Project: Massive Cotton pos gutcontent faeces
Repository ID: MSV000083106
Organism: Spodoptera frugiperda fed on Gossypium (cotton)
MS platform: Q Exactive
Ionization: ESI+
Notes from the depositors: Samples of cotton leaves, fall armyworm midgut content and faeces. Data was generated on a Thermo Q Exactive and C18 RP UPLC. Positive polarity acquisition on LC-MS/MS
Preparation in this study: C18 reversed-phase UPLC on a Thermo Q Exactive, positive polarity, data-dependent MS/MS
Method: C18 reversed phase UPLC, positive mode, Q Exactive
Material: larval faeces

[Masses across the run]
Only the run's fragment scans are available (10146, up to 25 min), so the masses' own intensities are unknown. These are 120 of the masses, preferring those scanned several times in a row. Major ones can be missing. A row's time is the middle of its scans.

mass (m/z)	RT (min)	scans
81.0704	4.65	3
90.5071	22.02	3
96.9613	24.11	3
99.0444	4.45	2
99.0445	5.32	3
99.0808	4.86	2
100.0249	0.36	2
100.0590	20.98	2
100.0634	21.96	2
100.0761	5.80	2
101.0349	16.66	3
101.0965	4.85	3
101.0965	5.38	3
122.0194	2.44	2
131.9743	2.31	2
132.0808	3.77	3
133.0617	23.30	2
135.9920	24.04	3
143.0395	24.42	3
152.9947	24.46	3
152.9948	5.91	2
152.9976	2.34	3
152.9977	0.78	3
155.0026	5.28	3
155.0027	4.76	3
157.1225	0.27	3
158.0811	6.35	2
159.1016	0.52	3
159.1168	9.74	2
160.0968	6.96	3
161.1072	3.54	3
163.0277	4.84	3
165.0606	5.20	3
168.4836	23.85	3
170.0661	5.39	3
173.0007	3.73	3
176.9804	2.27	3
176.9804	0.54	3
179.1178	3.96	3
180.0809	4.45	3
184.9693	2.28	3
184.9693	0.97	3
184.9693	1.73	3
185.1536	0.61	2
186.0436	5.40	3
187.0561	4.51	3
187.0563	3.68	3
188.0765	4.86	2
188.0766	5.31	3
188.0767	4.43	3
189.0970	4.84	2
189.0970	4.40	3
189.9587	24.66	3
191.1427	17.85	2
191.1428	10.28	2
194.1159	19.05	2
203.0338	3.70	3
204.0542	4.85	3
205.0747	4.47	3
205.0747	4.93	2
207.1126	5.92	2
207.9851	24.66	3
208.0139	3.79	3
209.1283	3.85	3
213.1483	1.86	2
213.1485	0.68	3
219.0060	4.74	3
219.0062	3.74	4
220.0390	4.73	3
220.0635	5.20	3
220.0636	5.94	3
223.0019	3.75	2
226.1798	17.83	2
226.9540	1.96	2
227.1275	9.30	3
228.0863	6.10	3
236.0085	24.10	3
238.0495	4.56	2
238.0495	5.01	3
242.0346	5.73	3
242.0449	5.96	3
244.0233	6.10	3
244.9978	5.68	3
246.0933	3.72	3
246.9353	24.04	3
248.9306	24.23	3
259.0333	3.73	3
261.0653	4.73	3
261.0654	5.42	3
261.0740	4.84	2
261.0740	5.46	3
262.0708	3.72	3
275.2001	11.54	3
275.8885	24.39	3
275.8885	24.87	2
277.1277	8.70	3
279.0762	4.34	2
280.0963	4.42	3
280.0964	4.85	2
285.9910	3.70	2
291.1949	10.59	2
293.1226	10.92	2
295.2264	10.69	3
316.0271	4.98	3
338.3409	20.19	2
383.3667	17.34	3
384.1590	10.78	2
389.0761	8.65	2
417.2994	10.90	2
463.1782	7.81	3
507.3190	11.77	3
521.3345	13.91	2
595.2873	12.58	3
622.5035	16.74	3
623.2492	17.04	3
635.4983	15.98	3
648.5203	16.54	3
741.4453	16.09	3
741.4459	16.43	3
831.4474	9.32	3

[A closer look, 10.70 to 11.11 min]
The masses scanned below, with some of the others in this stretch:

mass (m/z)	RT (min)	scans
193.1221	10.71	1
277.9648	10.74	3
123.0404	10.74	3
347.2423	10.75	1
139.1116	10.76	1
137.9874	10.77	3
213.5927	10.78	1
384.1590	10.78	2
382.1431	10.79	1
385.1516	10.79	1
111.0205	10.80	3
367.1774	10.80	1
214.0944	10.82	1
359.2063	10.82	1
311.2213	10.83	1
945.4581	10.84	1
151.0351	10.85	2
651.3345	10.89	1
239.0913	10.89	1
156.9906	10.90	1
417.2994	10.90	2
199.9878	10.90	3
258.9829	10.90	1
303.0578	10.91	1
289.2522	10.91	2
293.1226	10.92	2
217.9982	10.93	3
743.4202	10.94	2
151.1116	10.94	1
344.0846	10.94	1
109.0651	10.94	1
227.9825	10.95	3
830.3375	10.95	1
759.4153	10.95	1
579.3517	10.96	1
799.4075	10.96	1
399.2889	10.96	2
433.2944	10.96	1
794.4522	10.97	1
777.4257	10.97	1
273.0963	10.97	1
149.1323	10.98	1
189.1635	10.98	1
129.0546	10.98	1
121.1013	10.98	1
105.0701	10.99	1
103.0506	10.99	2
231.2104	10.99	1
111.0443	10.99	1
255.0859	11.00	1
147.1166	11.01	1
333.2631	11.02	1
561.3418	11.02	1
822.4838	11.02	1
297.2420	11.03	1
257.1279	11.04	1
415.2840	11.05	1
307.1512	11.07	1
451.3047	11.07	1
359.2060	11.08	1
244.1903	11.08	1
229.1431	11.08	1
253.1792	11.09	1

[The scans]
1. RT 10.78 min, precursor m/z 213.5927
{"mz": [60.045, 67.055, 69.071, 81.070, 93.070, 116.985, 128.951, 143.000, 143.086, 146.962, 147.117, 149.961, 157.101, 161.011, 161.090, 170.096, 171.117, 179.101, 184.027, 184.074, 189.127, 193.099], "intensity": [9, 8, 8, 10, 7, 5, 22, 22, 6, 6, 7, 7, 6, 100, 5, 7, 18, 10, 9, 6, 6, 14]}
Unknown.

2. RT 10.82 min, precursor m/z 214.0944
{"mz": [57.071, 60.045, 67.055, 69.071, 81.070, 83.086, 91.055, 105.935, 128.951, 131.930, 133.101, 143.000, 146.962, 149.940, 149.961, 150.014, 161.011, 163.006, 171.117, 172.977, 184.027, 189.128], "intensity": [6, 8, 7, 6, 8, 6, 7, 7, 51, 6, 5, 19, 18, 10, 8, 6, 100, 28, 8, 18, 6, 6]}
Fragments with one fitting formula: 91.055 C7H7+, 83.086 C6H11+, 81.070 C6H9+, 69.071 C5H9+, 67.055 C5H7+, 60.045 C2H6NO+, 57.071 C4H9+.

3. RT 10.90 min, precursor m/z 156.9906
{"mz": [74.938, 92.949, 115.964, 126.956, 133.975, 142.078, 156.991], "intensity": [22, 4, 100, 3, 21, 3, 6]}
Likely inorganic or metal-containing ion.

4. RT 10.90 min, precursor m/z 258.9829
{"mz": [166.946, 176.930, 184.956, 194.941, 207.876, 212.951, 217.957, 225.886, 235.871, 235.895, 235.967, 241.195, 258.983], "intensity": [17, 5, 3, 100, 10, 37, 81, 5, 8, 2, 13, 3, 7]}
Likely inorganic or metal-containing ion.

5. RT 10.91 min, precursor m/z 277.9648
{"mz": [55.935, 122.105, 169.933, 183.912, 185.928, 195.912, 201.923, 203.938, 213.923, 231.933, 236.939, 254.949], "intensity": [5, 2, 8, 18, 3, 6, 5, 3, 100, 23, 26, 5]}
Likely inorganic or metal-containing ion.

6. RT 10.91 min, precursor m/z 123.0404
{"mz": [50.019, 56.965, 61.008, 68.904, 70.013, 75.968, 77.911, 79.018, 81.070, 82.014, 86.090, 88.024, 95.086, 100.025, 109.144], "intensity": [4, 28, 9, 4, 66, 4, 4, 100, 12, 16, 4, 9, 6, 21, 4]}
Probably not a sample metabolite as such: magnesium adduct ion, MgC4H7N2O+.

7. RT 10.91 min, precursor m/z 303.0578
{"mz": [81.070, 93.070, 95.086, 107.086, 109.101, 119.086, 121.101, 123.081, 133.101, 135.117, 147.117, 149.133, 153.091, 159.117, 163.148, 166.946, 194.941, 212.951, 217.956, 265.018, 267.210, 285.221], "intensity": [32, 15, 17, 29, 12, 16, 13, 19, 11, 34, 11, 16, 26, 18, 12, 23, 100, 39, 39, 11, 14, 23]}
Likely inorganic or metal-containing ion. A better scan would help confirm this.

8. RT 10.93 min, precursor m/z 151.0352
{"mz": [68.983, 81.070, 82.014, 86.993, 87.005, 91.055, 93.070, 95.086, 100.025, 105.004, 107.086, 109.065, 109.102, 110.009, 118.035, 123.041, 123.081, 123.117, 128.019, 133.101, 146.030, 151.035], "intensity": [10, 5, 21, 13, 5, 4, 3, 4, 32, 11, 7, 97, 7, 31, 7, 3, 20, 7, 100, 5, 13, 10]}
Probably not a sample metabolite as such: magnesium adduct ion, MgC5H7N2O2+. A better scan would help confirm this.

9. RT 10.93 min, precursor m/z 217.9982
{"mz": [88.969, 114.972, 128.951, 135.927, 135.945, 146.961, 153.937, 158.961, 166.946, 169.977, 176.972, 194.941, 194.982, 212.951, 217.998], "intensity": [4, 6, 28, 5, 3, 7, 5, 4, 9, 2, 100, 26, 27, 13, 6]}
Likely inorganic or metal-containing ion.

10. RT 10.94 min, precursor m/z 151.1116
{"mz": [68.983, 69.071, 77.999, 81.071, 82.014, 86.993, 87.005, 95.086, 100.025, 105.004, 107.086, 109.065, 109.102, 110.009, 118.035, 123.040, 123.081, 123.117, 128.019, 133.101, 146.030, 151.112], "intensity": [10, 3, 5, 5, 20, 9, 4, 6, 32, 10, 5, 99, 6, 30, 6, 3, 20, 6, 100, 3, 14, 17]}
C10H15O+; most likely C10H14O as [M+H]+. No structure assigned. Some main peaks are unassigned, so the spectrum may be mixed.

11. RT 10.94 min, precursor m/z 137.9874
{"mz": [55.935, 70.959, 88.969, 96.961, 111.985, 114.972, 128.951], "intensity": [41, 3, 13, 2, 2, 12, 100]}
Likely inorganic or metal-containing ion.

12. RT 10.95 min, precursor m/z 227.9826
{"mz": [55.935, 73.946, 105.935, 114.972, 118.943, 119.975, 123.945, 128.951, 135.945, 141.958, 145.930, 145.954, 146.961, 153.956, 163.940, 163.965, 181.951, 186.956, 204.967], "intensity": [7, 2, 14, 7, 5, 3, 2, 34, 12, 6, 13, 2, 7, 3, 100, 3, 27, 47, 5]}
Likely inorganic or metal-containing ion.

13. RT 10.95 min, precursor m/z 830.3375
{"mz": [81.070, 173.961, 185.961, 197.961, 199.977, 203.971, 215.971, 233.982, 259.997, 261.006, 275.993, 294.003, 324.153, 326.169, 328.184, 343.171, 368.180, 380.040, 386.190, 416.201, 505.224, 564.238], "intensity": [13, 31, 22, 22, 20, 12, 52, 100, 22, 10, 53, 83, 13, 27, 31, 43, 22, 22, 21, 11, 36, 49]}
Fragments with one fitting formula: 81.070 C6H9+.

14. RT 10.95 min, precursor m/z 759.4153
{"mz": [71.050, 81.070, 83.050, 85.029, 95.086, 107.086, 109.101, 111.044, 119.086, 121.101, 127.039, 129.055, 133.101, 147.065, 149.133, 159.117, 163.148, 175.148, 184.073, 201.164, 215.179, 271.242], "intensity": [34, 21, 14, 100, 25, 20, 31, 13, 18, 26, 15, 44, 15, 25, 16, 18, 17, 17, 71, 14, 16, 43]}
Candidate ion formulas, none certain: C38H63O15+ 0.69. The first would be C38H62O15 as [M+H]+. Under C38H63O15+: peaks explained: 215.179 C16H23+, 201.164 C15H21+, 175.148 C13H19+, 163.148 C12H19+, 159.117 C12H15+, 149.133 C11H17+, 147.065 C6H11O4+, 133.101 C10H13+, 129.055 C6H9O3+, 127.039 C6H7O3+, 121.101 C9H13+, 119.086 C9H11+, 111.044 C6H7O2+, 109.101 C8H13+, 107.086 C8H11+, 95.086 C7H11+, 85.029 C4H5O2+, 83.050 C5H7O+, 81.070 C6H9+, 71.050 C4H7O+. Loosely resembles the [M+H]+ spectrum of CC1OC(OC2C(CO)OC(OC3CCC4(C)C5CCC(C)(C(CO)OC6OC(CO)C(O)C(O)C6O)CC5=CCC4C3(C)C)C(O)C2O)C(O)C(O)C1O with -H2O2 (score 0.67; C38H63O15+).

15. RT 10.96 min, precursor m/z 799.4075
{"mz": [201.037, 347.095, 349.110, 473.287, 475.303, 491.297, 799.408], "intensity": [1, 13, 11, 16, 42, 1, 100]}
[M+Na]+ of C38H64O16; probably Hexsose + Hexsose-deoxyHexose + C20H32, C=CC(C)(CCC=C(C)CCC=C(C)CCC=C(C)COC1OC(CO)C(O)C(O)C1O)OC1OC(CO)C(OC2OC(C)C(O)C(O)C2O)C(O)C1O or a near isomer. Class: Prenol lipids.
Assigned peaks:
- 799.408 precursor
- 475.303 C26H44NaO6+
- 473.287 C26H42NaO6+
- 349.110 C12H22NaO10+
- 347.095 C12H20NaO10+
Structure candidates for C38H64O16 [M+Na]+, most likely first:
- 0.07 Hexsose + Hexsose-deoxyHexose + C20H32, C=CC(C)(CCC=C(C)CCC=C(C)CCC=C(C)COC1OC(CO)C(O)C(O)C1O)OC1OC(CO)C(OC2OC(C)C(O)C(O)C2O)C(O)C1O
- 0.07 C=CC(C)(CCC=C(C)CCC=C(C)CCC=C(C)COC1OC(COC2OC(C)C(O)C(O)C2O)C(O)C(O)C1O)OC1OC(CO)C(O)C(O)C1O
- 0.86 none of these

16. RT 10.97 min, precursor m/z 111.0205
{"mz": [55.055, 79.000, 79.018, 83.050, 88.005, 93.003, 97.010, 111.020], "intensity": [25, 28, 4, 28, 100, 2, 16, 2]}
Unassigned.

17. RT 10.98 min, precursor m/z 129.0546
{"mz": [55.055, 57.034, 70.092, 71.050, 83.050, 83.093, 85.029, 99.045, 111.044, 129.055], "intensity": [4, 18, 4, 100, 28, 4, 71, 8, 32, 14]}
The ion is C6H9O3+.
Assigned peaks:
- 129.055 precursor
- 111.044 C6H7O2+ (H2O lost)
- 99.045 C5H7O2+ (CH2O lost)
- 85.029 C4H5O2+ (C2H4O lost)
- 83.050 C5H7O+ (CH2O2 lost)
- 71.050 C4H7O+ (C2H2O2 lost)
- 57.034 C3H5O+ (C3H4O2 lost)
- 55.055 C4H7+ (C2H2O3 lost)

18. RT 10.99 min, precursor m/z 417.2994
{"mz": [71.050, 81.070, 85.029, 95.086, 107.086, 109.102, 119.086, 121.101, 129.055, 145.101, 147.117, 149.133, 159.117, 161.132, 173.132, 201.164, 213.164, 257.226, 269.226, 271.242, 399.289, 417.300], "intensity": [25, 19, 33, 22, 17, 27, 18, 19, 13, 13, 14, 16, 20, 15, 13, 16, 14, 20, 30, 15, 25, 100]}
The ion is C26H41O4+.
Assigned peaks:
- 417.300 precursor
- 399.289 C26H39O3+ (H2O lost)
- 271.242 C20H31+
- 269.226 C20H29+
- 257.226 C19H29+
- 213.164 C16H21+
- 201.164 C15H21+
- 173.132 C13H17+
- 161.132 C12H17+
- 159.117 C12H15+
- 149.133 C11H17+
- 147.117 C11H15+
- 145.101 C11H13+
- 129.055 C6H9O3+
- 121.101 C9H13+
- 119.086 C9H11+
- 109.102 C8H13+
- 107.086 C8H11+
- 95.086 C7H11+
- 85.029 C4H5O2+
- 81.070 C6H9+
- 71.050 C4H7O+

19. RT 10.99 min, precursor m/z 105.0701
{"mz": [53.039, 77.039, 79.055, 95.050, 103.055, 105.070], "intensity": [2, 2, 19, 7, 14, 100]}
The ion is C8H9+.
Assigned peaks:
- 105.070 precursor
- 79.055 C6H7+ (C2H2 lost)
- 77.039 C6H5+ (C2H4 lost)
- 53.039 C4H5+ (C4H4 lost)

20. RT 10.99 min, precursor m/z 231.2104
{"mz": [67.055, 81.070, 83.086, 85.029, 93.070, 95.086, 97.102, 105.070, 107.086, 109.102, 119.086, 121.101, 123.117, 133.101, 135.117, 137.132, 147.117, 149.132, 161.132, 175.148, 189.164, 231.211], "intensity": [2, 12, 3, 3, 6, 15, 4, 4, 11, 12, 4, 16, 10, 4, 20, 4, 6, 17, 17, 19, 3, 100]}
The ion is C17H27+.
Assigned peaks:
- 231.211 precursor
- 189.164 C14H21+ (C3H6 lost)
- 175.148 C13H19+ (C4H8 lost)
- 161.132 C12H17+ (C5H10 lost)
- 149.132 C11H17+ (C6H10 lost)
- 147.117 C11H15+ (C6H12 lost)
- 137.132 C10H17+ (C7H10 lost)
- 135.117 C10H15+ (C7H12 lost)
- 133.101 C10H13+ (C7H14 lost)
- 123.117 C9H15+
- 121.101 C9H13+
- 119.086 C9H11+
- 109.102 C8H13+
- 107.086 C8H11+
- 105.070 C8H9+
- 97.102 C7H13+
- 95.086 C7H11+
- 93.070 C7H9+
- 83.086 C6H11+
- 81.070 C6H9+
- 67.055 C5H7+

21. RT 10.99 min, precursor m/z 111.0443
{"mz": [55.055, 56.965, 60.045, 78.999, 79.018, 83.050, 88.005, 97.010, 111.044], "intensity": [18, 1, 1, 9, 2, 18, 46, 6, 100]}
C6H7O2+; most likely C6H6O2 as [M+H]+. No structure assigned.

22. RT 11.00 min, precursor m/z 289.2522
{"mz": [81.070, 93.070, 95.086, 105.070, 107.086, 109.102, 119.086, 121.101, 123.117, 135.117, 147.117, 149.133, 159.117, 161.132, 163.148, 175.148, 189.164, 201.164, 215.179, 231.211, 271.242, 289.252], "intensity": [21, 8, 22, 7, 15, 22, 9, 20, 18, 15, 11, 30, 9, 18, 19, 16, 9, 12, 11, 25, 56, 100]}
C20H33O+; most likely C20H32O as [M+H]+. No structure assigned. Class: Prenol lipids.
Assigned peaks:
- 289.252 precursor
- 271.242 C20H31+ (H2O lost)
- 231.211 C17H27+ (C3H6O lost)
- 215.179 C16H23+ (C4H10O lost)
- 201.164 C15H21+ (C5H12O lost)
- 189.164 C14H21+
- 175.148 C13H19+
- 163.148 C12H19+
- 161.132 C12H17+
- 159.117 C12H15+
- 149.133 C11H17+
- 147.117 C11H15+
- 135.117 C10H15+
- 123.117 C9H15+
- 121.101 C9H13+
- 119.086 C9H11+
- 109.102 C8H13+
- 107.086 C8H11+
- 105.070 C8H9+
- 95.086 C7H11+
- 93.070 C7H9+
- 81.070 C6H9+

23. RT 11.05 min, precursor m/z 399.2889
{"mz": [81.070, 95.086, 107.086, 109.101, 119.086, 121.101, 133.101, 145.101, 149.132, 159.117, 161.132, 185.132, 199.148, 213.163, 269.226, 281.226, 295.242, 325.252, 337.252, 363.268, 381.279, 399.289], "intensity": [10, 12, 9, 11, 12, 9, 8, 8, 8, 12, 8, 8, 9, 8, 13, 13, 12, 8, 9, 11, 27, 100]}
Level 3: related to the [M+H-H2O]+ ion of 9-acetyl-17-hydroxy-10,14-dimethyl-20-oxahexacyclo[11.9.0.0<2,10>.0<4,9>.0<14, 19>.0<19,21>]docosane, CC(=O)C12CCCCC1CC1C3CC4OC45CC(O)CCC5(C)C3CCC12C, with +CH2O (+30.0106 Da). Ion formula C26H39O3+. The link is tentative.
Assigned peaks:
- 399.289 precursor
- 381.279 C26H37O2+ (H2O lost)
- 325.252 C23H33O+ (C3H6O2 lost)
- 213.163 C16H21+
- 199.148 C15H19+
- 185.132 C14H17+
- 161.132 C12H17+
- 159.117 C12H15+
- 149.132 C11H17+
- 145.101 C11H13+
- 133.101 C10H13+
- 121.101 C9H13+
- 119.086 C9H11+
- 109.101 C8H13+
- 107.086 C8H11+
- 95.086 C7H11+
- 81.070 C6H9+

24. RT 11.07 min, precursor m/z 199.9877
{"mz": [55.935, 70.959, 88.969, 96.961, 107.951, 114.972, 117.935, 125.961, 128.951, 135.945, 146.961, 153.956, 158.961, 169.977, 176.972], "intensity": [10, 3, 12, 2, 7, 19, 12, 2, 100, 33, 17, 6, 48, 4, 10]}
Likely inorganic or metal-containing ion.

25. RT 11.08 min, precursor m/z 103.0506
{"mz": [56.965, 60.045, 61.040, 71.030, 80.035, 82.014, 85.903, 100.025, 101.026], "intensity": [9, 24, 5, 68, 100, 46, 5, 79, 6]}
Losses from the precursor: HNCO to 60.045. Fragments with one fitting formula: 60.045 C2H6NO+.

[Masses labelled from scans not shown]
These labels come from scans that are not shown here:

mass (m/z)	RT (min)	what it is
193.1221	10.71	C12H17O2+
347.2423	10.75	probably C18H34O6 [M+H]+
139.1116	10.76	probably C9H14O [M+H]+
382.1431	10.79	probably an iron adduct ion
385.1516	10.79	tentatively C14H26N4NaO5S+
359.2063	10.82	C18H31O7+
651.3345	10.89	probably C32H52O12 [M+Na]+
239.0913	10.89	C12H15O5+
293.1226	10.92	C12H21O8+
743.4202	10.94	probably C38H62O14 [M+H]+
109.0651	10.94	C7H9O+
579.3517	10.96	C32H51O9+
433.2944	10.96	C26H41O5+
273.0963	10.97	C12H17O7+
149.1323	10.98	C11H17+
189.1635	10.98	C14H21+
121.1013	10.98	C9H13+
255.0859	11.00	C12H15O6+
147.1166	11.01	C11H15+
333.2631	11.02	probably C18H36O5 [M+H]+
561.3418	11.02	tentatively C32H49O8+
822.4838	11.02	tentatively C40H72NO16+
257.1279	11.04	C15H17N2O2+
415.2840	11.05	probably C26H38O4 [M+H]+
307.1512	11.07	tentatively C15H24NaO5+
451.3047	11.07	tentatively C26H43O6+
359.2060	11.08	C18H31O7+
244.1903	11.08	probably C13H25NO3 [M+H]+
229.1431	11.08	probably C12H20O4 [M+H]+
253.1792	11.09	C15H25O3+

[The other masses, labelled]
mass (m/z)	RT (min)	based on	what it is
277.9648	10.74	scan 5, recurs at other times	probably an inorganic or metal-containing ion (perhaps background, or a peak's tail)
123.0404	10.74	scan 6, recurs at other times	probably a magnesium adduct ion (perhaps background, or a peak's tail)
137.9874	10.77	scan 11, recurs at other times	probably an inorganic or metal-containing ion (perhaps background, or a peak's tail)
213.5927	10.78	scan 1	unlabelled
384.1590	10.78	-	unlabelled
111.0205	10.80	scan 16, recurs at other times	unlabelled (perhaps background, or a peak's tail)
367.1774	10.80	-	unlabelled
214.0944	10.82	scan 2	unlabelled
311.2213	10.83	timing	probably [M+H-2H2O]+ of the molecule that gives 347.2423 (C18H34O6)
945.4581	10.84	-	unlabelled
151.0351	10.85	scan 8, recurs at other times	probably a magnesium adduct ion (perhaps background, or a peak's tail)
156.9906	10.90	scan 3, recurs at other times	probably an inorganic or metal-containing ion (perhaps background, or a peak's tail)
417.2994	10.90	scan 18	C26H41O4+
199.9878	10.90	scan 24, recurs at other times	probably an inorganic or metal-containing ion (perhaps background, or a peak's tail)
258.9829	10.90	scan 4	probably an inorganic or metal-containing ion
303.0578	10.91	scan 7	probably an inorganic or metal-containing ion
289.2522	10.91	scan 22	probably C20H32O [M+H]+
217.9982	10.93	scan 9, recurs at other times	probably an inorganic or metal-containing ion (perhaps background, or a peak's tail)
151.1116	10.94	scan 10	probably C10H14O [M+H]+ (the spectrum may be mixed)
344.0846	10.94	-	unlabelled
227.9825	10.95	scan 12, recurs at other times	probably an inorganic or metal-containing ion (perhaps background, or a peak's tail)
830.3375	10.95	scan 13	unlabelled
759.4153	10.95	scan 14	unlabelled
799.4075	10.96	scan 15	likely Hexsose + Hexsose-deoxyHexose + C20H32 or an isomer, C38H64O16 [M+Na]+
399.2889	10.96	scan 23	C26H39O3+
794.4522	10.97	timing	probably [M+NH4]+ of the molecule that gives 799.4075 (likely Hexsose + Hexsose-deoxyHexose + C20H32 or an isomer)
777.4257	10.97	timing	probably [M+H]+ of the molecule that gives 799.4075 (likely Hexsose + Hexsose-deoxyHexose + C20H32 or an isomer)
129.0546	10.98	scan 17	C6H9O3+
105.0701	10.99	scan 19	C8H9+
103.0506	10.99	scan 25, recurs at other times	unlabelled (perhaps background, or a peak's tail)
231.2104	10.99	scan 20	C17H27+
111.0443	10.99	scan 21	probably C6H6O2 [M+H]+
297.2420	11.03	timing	probably [M+H-2H2O]+ of the molecule that gives 333.2631 (C18H36O5)

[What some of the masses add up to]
- At 10.75 min, 2 masses probably come from one molecule, C18H34O6: 347.2423 [M+H]+ and 311.2213 [M+H-2H2O]+.
- At 10.96 min, 3 masses probably come from one molecule, likely Hexsose + Hexsose-deoxyHexose + C20H32 or an isomer (C38H64O16): 799.4075 [M+Na]+, 777.4257 [M+H]+ and 794.4522 [M+NH4]+.
- At 11.02 min, 2 masses probably come from one molecule, C18H36O5: 333.2631 [M+H]+ and 297.2420 [M+H-2H2O]+.